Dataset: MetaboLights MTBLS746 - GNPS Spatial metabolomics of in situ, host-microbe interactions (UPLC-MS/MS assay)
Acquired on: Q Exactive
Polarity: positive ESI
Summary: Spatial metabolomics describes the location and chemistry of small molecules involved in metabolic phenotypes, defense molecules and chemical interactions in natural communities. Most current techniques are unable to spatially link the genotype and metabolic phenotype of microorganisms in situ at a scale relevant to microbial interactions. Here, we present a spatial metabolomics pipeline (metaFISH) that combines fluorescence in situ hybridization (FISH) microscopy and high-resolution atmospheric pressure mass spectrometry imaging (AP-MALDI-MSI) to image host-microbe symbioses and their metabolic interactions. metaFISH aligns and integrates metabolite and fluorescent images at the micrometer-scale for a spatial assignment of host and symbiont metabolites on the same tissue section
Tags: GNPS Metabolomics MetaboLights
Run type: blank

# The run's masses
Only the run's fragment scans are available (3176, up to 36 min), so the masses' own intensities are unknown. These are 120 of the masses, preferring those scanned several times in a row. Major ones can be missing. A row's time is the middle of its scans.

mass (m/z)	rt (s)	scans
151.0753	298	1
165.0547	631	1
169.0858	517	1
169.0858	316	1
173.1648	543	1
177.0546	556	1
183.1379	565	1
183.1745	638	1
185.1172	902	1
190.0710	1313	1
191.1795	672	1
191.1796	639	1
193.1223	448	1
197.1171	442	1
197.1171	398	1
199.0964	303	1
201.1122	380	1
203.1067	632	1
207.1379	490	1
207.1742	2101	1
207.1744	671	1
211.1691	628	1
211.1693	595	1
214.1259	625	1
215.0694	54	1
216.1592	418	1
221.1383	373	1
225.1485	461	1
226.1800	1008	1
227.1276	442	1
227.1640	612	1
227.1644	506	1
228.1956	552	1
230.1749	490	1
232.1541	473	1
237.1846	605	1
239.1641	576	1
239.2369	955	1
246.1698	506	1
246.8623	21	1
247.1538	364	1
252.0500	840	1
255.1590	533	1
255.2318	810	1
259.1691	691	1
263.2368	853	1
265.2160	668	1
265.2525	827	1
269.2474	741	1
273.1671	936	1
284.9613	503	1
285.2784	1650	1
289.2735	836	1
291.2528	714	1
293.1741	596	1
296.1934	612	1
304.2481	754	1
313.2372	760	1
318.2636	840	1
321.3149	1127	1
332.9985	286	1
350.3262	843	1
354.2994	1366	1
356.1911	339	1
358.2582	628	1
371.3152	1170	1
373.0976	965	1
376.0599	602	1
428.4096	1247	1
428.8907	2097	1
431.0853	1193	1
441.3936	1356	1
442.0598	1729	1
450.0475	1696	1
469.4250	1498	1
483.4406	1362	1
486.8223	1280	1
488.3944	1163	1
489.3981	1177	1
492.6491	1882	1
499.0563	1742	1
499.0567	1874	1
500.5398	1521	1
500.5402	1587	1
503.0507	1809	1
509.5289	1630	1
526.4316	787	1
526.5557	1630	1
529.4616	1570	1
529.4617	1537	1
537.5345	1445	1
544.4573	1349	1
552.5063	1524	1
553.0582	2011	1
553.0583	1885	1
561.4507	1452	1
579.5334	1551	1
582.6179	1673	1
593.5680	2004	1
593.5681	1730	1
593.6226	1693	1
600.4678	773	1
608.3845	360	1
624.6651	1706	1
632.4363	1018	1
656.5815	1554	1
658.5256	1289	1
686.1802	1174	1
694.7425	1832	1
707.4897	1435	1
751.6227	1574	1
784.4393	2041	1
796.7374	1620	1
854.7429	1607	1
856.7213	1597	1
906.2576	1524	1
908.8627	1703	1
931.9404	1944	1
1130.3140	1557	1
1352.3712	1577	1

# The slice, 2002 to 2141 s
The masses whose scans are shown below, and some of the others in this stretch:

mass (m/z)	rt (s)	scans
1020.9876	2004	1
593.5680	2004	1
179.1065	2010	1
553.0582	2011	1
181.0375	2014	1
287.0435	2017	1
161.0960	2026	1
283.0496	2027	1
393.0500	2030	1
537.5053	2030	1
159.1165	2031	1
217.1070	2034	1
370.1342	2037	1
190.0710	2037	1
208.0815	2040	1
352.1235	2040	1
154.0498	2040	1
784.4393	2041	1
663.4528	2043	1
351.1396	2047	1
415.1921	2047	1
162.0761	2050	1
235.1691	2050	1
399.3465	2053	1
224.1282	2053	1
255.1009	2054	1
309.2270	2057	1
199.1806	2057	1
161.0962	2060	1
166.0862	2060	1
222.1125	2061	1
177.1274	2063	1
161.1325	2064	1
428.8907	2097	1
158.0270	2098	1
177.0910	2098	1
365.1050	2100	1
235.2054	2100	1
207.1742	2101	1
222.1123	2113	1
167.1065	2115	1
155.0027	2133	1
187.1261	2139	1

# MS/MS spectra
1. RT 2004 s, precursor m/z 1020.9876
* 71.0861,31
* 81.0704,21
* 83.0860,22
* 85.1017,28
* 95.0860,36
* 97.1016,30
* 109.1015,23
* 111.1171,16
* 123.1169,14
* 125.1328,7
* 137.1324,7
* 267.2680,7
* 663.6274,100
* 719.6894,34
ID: triacylglycerol; TG 62:0; C65H126O6; [M+NH4]+. Only the total of carbons and double bonds is known.
Peaks:
- 267.2680 C18H35O+
- 137.1324 C10H17+
- 125.1328 C9H17+
- 123.1169 C9H15+
- 111.1171 C8H15+
- 109.1015 C8H13+
- 97.1016 C7H13+
- 95.0860 C7H11+
- 85.1017 C6H13+
- 83.0860 C6H11+
- 81.0704 C6H9+
- 71.0861 C5H11+

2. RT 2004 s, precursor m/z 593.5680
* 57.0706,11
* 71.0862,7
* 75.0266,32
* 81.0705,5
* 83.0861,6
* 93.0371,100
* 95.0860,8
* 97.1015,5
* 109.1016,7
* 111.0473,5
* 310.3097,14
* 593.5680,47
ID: Ranked ion formulas (unconfirmed): C39H77OS+ 0.33. Fragments with one fitting formula: 109.1016 C8H13+, 97.1015 C7H13+, 95.0860 C7H11+, 83.0861 C6H11+, 81.0705 C6H9+, 71.0862 C5H11+, 57.0706 C4H9+.

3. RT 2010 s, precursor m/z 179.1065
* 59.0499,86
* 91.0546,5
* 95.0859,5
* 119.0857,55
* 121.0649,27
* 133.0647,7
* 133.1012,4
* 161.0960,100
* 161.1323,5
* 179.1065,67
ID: The ion is C11H15O2+. (p = 1.00). Likely class: Organooxygen compounds.
Peaks:
- 179.1065 precursor
- 161.0960 C11H13O+
- 133.1012 C10H13+
- 133.0647 C9H9O+
- 121.0649 C8H9O+
- 119.0857 C9H11+
- 95.0859 C7H11+
- 91.0546 C7H7+
- 59.0499 C3H7O+

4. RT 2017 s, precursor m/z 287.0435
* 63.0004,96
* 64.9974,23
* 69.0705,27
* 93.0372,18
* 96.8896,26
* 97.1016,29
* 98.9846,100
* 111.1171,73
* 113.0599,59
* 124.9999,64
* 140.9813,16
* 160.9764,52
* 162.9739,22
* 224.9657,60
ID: Fragments with one fitting formula: 113.0599 C6H9O2+, 69.0705 C5H9+.

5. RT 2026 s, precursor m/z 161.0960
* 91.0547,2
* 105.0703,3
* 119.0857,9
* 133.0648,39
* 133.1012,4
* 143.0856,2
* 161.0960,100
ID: The ion is C11H13O+. (p = 1.00).
Peaks:
- 161.0960 precursor
- 143.0856 C11H11+
- 133.1012 C10H13+
- 133.0648 C9H9O+
- 119.0857 C9H11+
- 105.0703 C8H9+
- 91.0547 C7H7+

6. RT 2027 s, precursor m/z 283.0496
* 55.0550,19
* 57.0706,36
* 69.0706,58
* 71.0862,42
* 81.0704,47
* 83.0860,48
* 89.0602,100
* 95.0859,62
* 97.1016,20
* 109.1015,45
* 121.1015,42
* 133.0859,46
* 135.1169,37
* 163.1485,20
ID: Ranked ion formulas (unconfirmed): C9H17O6P2+ 0.27. Fragments with one fitting formula: 97.1016 C7H13+, 95.0859 C7H11+, 89.0602 C4H9O2+, 83.0860 C6H11+, 81.0704 C6H9+, 71.0862 C5H11+, 69.0706 C5H9+, 57.0706 C4H9+, 55.0550 C4H7+.

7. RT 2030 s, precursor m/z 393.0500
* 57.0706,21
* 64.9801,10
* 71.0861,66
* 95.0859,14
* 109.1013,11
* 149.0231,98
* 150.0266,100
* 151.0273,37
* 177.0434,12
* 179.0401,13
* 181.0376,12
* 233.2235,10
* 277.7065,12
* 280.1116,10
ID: Fragments with one fitting formula: 109.1013 C8H13+, 95.0859 C7H11+, 71.0861 C5H11+, 57.0706 C4H9+.

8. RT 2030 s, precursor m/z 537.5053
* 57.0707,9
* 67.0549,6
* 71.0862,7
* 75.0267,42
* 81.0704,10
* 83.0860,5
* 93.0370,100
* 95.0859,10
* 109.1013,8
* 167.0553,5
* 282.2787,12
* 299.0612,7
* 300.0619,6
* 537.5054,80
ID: Ranked ion formulas (unconfirmed): C35H69OS+ 0.34. Fragments with one fitting formula: 109.1013 C8H13+, 95.0859 C7H11+, 83.0860 C6H11+, 81.0704 C6H9+, 71.0862 C5H11+, 67.0549 C5H7+, 57.0707 C4H9+.

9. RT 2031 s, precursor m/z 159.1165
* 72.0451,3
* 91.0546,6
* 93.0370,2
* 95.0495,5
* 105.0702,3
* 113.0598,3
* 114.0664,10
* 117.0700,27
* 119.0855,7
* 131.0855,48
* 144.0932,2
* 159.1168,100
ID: The ion is C12H15+. (p = 0.97).
Peaks:
- 159.1168 precursor
- 131.0855 C10H11+
- 119.0855 C9H11+
- 117.0700 C9H9+
- 105.0702 C8H9+
- 91.0546 C7H7+

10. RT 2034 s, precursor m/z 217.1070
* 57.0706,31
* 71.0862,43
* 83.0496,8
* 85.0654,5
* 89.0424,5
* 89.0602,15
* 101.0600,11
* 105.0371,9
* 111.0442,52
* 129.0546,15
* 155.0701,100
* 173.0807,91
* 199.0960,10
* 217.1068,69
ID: The ion is C10H17O5+. (p = 0.99).
Peaks:
- 217.1068 precursor
- 199.0960 C10H15O4+
- 173.0807 C8H13O4+
- 155.0701 C8H11O3+
- 129.0546 C6H9O3+
- 111.0442 C6H7O2+
- 101.0600 C5H9O2+
- 89.0602 C4H9O2+
- 85.0654 C5H9O+
- 83.0496 C5H7O+
- 71.0862 C5H11+
- 57.0706 C4H9+

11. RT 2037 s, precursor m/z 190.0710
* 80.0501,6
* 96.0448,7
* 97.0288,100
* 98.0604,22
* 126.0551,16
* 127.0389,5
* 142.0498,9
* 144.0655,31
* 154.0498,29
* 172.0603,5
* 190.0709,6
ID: The ion is C7H12NO5+. (p = 1.00).
Peaks:
- 190.0709 precursor
- 172.0603 C7H10NO4+
- 154.0498 C7H8NO3+
- 144.0655 C6H10NO3+
- 142.0498 C6H8NO3+
- 127.0389 C6H7O3+
- 126.0551 C6H8NO2+
- 98.0604 C5H8NO+
- 97.0288 C5H5O2+
- 96.0448 C5H6NO+
- 80.0501 C5H6N+

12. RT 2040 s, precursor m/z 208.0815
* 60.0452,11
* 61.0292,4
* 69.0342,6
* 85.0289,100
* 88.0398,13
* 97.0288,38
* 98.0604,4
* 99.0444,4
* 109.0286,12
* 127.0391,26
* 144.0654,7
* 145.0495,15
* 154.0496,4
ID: The ion is C7H14NO6+. (p = 1.00).
Peaks:
- 154.0496 C7H8NO3+
- 145.0495 C6H9O4+
- 144.0654 C6H10NO3+
- 127.0391 C6H7O3+
- 109.0286 C6H5O2+
- 99.0444 C5H7O2+
- 98.0604 C5H8NO+
- 97.0288 C5H5O2+
- 88.0398 C3H6NO2+
- 85.0289 C4H5O2+
- 69.0342 C4H5O+
- 61.0292 C2H5O2+
- 60.0452 C2H6NO+

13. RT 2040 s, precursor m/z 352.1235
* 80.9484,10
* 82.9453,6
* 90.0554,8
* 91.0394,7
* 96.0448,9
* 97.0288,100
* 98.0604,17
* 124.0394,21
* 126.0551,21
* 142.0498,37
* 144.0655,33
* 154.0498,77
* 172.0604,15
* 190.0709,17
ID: The ion is C13H22NO10+. (p = 0.99). Likely class: Organooxygen compounds.
Peaks:
- 190.0709 C7H12NO5+
- 172.0604 C7H10NO4+
- 154.0498 C7H8NO3+
- 144.0655 C6H10NO3+
- 142.0498 C6H8NO3+
- 126.0551 C6H8NO2+
- 124.0394 C6H6NO2+
- 98.0604 C5H8NO+
- 97.0288 C5H5O2+
- 96.0448 C5H6NO+
- 91.0394 C3H7O3+
- 90.0554 C3H8NO2+

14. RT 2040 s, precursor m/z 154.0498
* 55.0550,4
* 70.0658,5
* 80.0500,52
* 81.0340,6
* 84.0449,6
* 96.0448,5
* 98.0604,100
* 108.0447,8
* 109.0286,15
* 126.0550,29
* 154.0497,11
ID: The ion is C7H8NO3+. (p = 0.98).
Peaks:
- 154.0497 precursor
- 126.0550 C6H8NO2+
- 109.0286 C6H5O2+
- 108.0447 C6H6NO+
- 98.0604 C5H8NO+
- 96.0448 C5H6NO+
- 84.0449 C4H6NO+
- 81.0340 C5H5O+
- 80.0500 C5H6N+
- 70.0658 C4H8N+
- 55.0550 C4H7+

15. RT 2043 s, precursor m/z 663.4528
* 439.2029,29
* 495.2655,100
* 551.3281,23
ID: Level 2: Tris(2,4-di-tert-butylphenyl)phosphate | C42H63O4P | [M+H]+ | CC(C)(C)c1ccc(OP(=O)(Oc2ccc(C(C)(C)C)cc2C(C)(C)C)Oc2ccc(C(C)(C)C)cc2C(C)(C)C)c(C(C)(C)C)c1. (Organic acids and derivatives > Organic phosphoric acids and derivatives).
Peaks:
- 551.3281 C34H48O4P+
- 495.2655 C30H40O4P+
- 439.2029 C26H32O4P+

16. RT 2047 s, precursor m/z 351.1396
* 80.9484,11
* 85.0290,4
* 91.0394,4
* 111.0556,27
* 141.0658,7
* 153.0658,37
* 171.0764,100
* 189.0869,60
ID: Likely formula C13H22N2O9 ([M+H]+, ion C13H23N2O9+). (p = 0.99).
Peaks:
- 189.0869 C7H13N2O4+
- 171.0764 C7H11N2O3+
- 153.0658 C7H9N2O2+
- 141.0658 C6H9N2O2+
- 111.0556 C5H7N2O+
- 91.0394 C3H7O3+
- 85.0290 C4H5O2+

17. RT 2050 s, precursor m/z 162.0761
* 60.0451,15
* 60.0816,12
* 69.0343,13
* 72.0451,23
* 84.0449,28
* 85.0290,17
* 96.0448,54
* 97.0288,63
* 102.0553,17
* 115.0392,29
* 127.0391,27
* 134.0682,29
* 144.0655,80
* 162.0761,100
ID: Formula only (level 4): ion C6H12NO4+; adduct uncertain.
Peaks:
- 162.0761 precursor
- 144.0655 C6H10NO3+
- 127.0391 C6H7O3+
- 115.0392 C5H7O3+
- 102.0553 C4H8NO2+
- 97.0288 C5H5O2+
- 96.0448 C5H6NO+
- 85.0290 C4H5O2+
- 84.0449 C4H6NO+
- 72.0451 C3H6NO+
- 69.0343 C4H5O+
- 60.0816 C3H10N+
- 60.0451 C2H6NO+

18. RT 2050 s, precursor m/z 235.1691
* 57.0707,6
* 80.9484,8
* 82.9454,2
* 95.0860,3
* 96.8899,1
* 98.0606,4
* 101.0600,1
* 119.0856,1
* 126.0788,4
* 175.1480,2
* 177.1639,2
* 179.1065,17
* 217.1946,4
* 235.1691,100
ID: The ion is C15H23O2+. (p = 0.99).
Ranked candidates for C15H22O2 [M+H]+:
- 3,5-Ditert-butyl-4-hydroxybenzaldehyde, CC(C)(C)c1cc(C=O)cc(C(C)(C)C)c1O 26%
- not listed 74%
Peaks:
- 235.1691 precursor
- 179.1065 C11H15O2+
- 177.1639 C13H21+
- 175.1480 C13H19+
- 119.0856 C9H11+
- 101.0600 C5H9O2+
- 95.0860 C7H11+
- 57.0707 C4H9+

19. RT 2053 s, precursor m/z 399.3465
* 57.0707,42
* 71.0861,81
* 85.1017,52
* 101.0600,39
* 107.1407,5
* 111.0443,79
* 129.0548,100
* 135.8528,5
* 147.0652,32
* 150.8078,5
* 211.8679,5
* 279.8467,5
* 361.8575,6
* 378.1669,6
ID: Likely formula C24H46O4 ([M+H]+, ion C24H47O4+). (p = 0.98). Likely class: Fatty Acyls.
Ranked candidates for C24H46O4 [M+H]+:
- bis(7-methyloctyl) hexanedioate, CC(C)CCCCCCOC(=O)CCCCC(=O)OCCCCCCC(C)C 16%
- dinonyl hexanedioate, CCCCCCCCCOC(=O)CCCCC(=O)OCCCCCCCCC 3%
- not listed 81%
Peaks:
- 147.0652 C6H11O4+
- 129.0548 C6H9O3+
- 111.0443 C6H7O2+
- 101.0600 C5H9O2+
- 85.1017 C6H13+
- 71.0861 C5H11+
- 57.0707 C4H9+

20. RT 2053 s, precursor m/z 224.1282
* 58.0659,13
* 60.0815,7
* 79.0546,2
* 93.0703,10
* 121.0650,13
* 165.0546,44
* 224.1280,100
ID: The ion is C12H18NO3+. (p = 1.00).
Peaks:
- 224.1280 precursor
- 165.0546 C9H9O3+
- 121.0650 C8H9O+
- 93.0703 C7H9+
- 79.0546 C6H7+
- 60.0815 C3H10N+
- 58.0659 C3H8N+

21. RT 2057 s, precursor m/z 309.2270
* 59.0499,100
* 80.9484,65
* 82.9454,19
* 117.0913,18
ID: Likely formula C15H32O6 ([M+H]+, ion C15H33O6+). (p = 0.91). Likely class: Organooxygen compounds.
Peaks:
- 117.0913 C6H13O2+
- 59.0499 C3H7O+

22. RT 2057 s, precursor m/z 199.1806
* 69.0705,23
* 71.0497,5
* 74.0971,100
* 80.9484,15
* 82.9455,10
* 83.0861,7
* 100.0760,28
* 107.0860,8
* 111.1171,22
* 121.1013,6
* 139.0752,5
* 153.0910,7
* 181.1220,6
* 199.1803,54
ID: Likely formula C11H22N2O ([M+H]+, ion C11H23N2O+). (p = 0.93). Likely class: Organic carbonic acids and derivatives.
Ranked candidates for C11H22N2O [M+H]+:
- 3-cyclohexyl-1,1-diethylurea, CCN(CC)C(=O)NC1CCCCC1 17%
- not listed 83%
Peaks:
- 199.1803 precursor
- 121.1013 C9H13+
- 111.1171 C8H15+
- 107.0860 C8H11+
- 100.0760 C5H10NO+
- 83.0861 C6H11+
- 74.0971 C4H12N+
- 71.0497 C4H7O+
- 69.0705 C5H9+

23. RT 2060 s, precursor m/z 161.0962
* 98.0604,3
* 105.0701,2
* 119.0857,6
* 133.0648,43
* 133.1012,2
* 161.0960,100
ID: The ion is C11H13O+. (p = 0.99).
Peaks:
- 161.0960 precursor
- 133.1012 C10H13+
- 133.0648 C9H9O+
- 119.0857 C9H11+
- 105.0701 C8H9+

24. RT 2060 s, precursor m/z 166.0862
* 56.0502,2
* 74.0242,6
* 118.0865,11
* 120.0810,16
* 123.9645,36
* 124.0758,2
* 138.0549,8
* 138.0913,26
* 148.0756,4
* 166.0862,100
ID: The ion is C9H12NO2+. (p = 1.00).
Peaks:
- 166.0862 precursor
- 148.0756 C9H10NO+
- 138.0913 C8H12NO+
- 138.0549 C7H8NO2+
- 124.0758 C7H10NO+
- 120.0810 C8H10N+
- 74.0242 C2H4NO2+
- 56.0502 C3H6N+

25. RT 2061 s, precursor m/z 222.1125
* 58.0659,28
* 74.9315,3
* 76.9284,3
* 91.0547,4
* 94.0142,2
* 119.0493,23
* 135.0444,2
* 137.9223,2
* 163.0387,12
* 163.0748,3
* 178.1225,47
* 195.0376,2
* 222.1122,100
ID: The ion is C12H16NO3+. (p = 1.00).
Ranked candidates for C12H16NO3 [M]+:
- C[N+](C)(C)CC(=O)c1ccc(C(=O)O)cc1 (in silico) 9%
- C[N+](C)(C)C(C(=O)O)C(=O)c1ccccc1 (in silico) 7%
- not listed 84%
Peaks:
- 222.1122 precursor
- 178.1225 C11H16NO+
- 163.0748 C10H11O2+
- 163.0387 C9H7O3+
- 135.0444 C8H7O2+
- 119.0493 C8H7O+
- 91.0547 C7H7+
- 58.0659 C3H8N+

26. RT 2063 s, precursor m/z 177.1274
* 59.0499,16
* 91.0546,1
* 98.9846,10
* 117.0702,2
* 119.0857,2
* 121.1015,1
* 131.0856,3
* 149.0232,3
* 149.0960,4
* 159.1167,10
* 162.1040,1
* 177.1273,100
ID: The ion is C12H17O+. (p = 0.98).
Peaks:
- 177.1273 precursor
- 159.1167 C12H15+
- 149.0960 C10H13O+
- 131.0856 C10H11+
- 121.1015 C9H13+
- 119.0857 C9H11+
- 117.0702 C9H9+
- 91.0546 C7H7+
- 59.0499 C3H7O+

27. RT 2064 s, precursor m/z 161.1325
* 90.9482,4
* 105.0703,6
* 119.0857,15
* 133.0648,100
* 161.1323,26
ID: The ion is C12H17+.

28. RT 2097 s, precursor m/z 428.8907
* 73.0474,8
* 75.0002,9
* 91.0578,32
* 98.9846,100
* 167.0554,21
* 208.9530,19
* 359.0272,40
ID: The ion is C9H16Cl6O4P+.

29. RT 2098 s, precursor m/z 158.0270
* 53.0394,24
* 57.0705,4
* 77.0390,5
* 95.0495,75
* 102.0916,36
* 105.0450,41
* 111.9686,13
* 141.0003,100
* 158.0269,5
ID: Putatively Benzenesulfonamide (C6H7NO2S, [M+H]+): N=S(=O)(O)c1ccccc1.
Peaks:
- 158.0269 precursor
- 141.0003 C6H5O2S+
- 95.0495 C6H7O+
- 77.0390 C6H5+ phenyl
- 53.0394 C4H5+

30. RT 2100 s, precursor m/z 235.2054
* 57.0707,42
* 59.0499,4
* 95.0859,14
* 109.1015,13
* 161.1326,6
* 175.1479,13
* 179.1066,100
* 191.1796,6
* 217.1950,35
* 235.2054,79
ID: Best ion formula, uncertain: C16H27O+. This spectrum alone may not be enough to confirm it. (p = 0.83).
Peaks:
- 235.2054 precursor
- 217.1950 C16H25+
- 191.1796 C14H23+
- 175.1479 C13H19+
- 161.1326 C12H17+
- 109.1015 C8H13+
- 95.0859 C7H11+
- 59.0499 C3H7O+
- 57.0707 C4H9+

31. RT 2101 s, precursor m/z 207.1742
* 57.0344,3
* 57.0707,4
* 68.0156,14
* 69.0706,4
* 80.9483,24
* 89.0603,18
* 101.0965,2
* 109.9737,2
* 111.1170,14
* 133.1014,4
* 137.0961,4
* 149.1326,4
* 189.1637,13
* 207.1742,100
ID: The ion is C14H23O+.

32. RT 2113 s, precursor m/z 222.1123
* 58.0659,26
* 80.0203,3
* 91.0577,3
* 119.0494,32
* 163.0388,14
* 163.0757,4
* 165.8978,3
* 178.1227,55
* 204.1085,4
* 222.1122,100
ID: The ion is C12H16NO3+. (p = 1.00).
Ranked candidates for C12H16NO3 [M]+:
- C[N+](C)(C)CC(=O)c1ccc(C(=O)O)cc1 (in silico) 9%
- C[N+](C)(C)C(C(=O)O)C(=O)c1ccccc1 (in silico) 7%
- not listed 84%
Peaks:
- 222.1122 precursor
- 178.1227 C11H16NO+
- 163.0757 C10H11O2+
- 163.0388 C9H7O3+
- 119.0494 C8H7O+
- 58.0659 C3H8N+

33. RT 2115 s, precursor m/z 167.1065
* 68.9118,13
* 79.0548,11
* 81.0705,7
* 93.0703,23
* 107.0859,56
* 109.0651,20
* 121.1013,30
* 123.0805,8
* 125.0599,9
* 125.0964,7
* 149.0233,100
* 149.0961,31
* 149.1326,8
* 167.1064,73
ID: The ion is C10H15O2+. (p = 1.00).
Peaks:
- 167.1064 precursor
- 149.0961 C10H13O+
- 125.0964 C8H13O+
- 125.0599 C7H9O2+
- 123.0805 C8H11O+
- 121.1013 C9H13+
- 109.0651 C7H9O+
- 107.0859 C8H11+
- 93.0703 C7H9+
- 81.0705 C6H9+
- 79.0548 C6H7+

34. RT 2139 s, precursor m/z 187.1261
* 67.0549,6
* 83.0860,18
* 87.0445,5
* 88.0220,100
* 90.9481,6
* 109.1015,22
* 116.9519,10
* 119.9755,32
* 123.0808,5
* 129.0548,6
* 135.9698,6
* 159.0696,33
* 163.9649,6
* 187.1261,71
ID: Fragments with one fitting formula: 109.1015 C8H13+, 83.0860 C6H11+, 67.0549 C5H7+.

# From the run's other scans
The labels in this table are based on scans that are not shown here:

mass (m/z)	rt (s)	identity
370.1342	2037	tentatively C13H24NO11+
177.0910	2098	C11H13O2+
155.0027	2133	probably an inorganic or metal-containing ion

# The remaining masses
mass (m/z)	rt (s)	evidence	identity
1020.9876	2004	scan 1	TG 62:0, C65H126O6 [M+NH4]+
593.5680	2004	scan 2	no label
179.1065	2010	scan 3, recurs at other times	C11H15O2+ (perhaps background, or a peak's tail)
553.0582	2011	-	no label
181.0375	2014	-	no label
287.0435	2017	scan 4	no label
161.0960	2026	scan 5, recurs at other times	C11H13O+ (perhaps background, or a peak's tail)
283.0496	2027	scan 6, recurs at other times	no label (perhaps background, or a peak's tail)
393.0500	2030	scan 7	no label
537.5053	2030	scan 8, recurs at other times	no label (perhaps background, or a peak's tail)
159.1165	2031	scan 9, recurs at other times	C12H15+ (perhaps background, or a peak's tail)
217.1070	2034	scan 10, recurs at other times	C10H17O5+ (perhaps background, or a peak's tail)
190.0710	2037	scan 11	C7H12NO5+
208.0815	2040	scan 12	C7H14NO6+
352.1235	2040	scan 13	C13H22NO10+
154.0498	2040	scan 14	C7H8NO3+
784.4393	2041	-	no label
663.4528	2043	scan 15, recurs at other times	putatively Tris(2,4-di-tert-butylphenyl)phosphate, C42H63O4P [M+H]+, usually a lab contaminant (perhaps background, or a peak's tail)
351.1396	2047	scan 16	probably C13H22N2O9 [M+H]+
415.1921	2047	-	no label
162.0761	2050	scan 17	C6H12NO4+
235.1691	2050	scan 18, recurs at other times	C15H23O2+ (perhaps background, or a peak's tail)
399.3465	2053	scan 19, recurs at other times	probably C24H46O4 [M+H]+ (perhaps background, or a peak's tail)
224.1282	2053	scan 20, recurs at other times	C12H18NO3+ (perhaps background, or a peak's tail)
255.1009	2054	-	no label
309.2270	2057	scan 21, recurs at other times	probably C15H32O6 [M+H]+ (perhaps background, or a peak's tail)
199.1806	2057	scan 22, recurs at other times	probably C11H22N2O [M+H]+ (perhaps background, or a peak's tail)
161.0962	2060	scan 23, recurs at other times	C11H13O+ (perhaps background, or a peak's tail)
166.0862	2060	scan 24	C9H12NO2+
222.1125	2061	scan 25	C12H16NO3+
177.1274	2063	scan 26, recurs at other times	C12H17O+ (perhaps background, or a peak's tail)
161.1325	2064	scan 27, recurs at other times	probably C12H17+ (perhaps background, or a peak's tail)
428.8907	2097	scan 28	probably C9H16Cl6O4P+
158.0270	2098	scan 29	putatively Benzenesulfonamide, C6H7NO2S [M+H]+
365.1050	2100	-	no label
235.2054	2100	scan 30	tentatively C16H27O+
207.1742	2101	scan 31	probably C14H23O+
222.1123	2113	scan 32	C12H16NO3+
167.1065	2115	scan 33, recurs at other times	C10H15O2+ (perhaps background, or a peak's tail)
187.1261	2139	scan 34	no label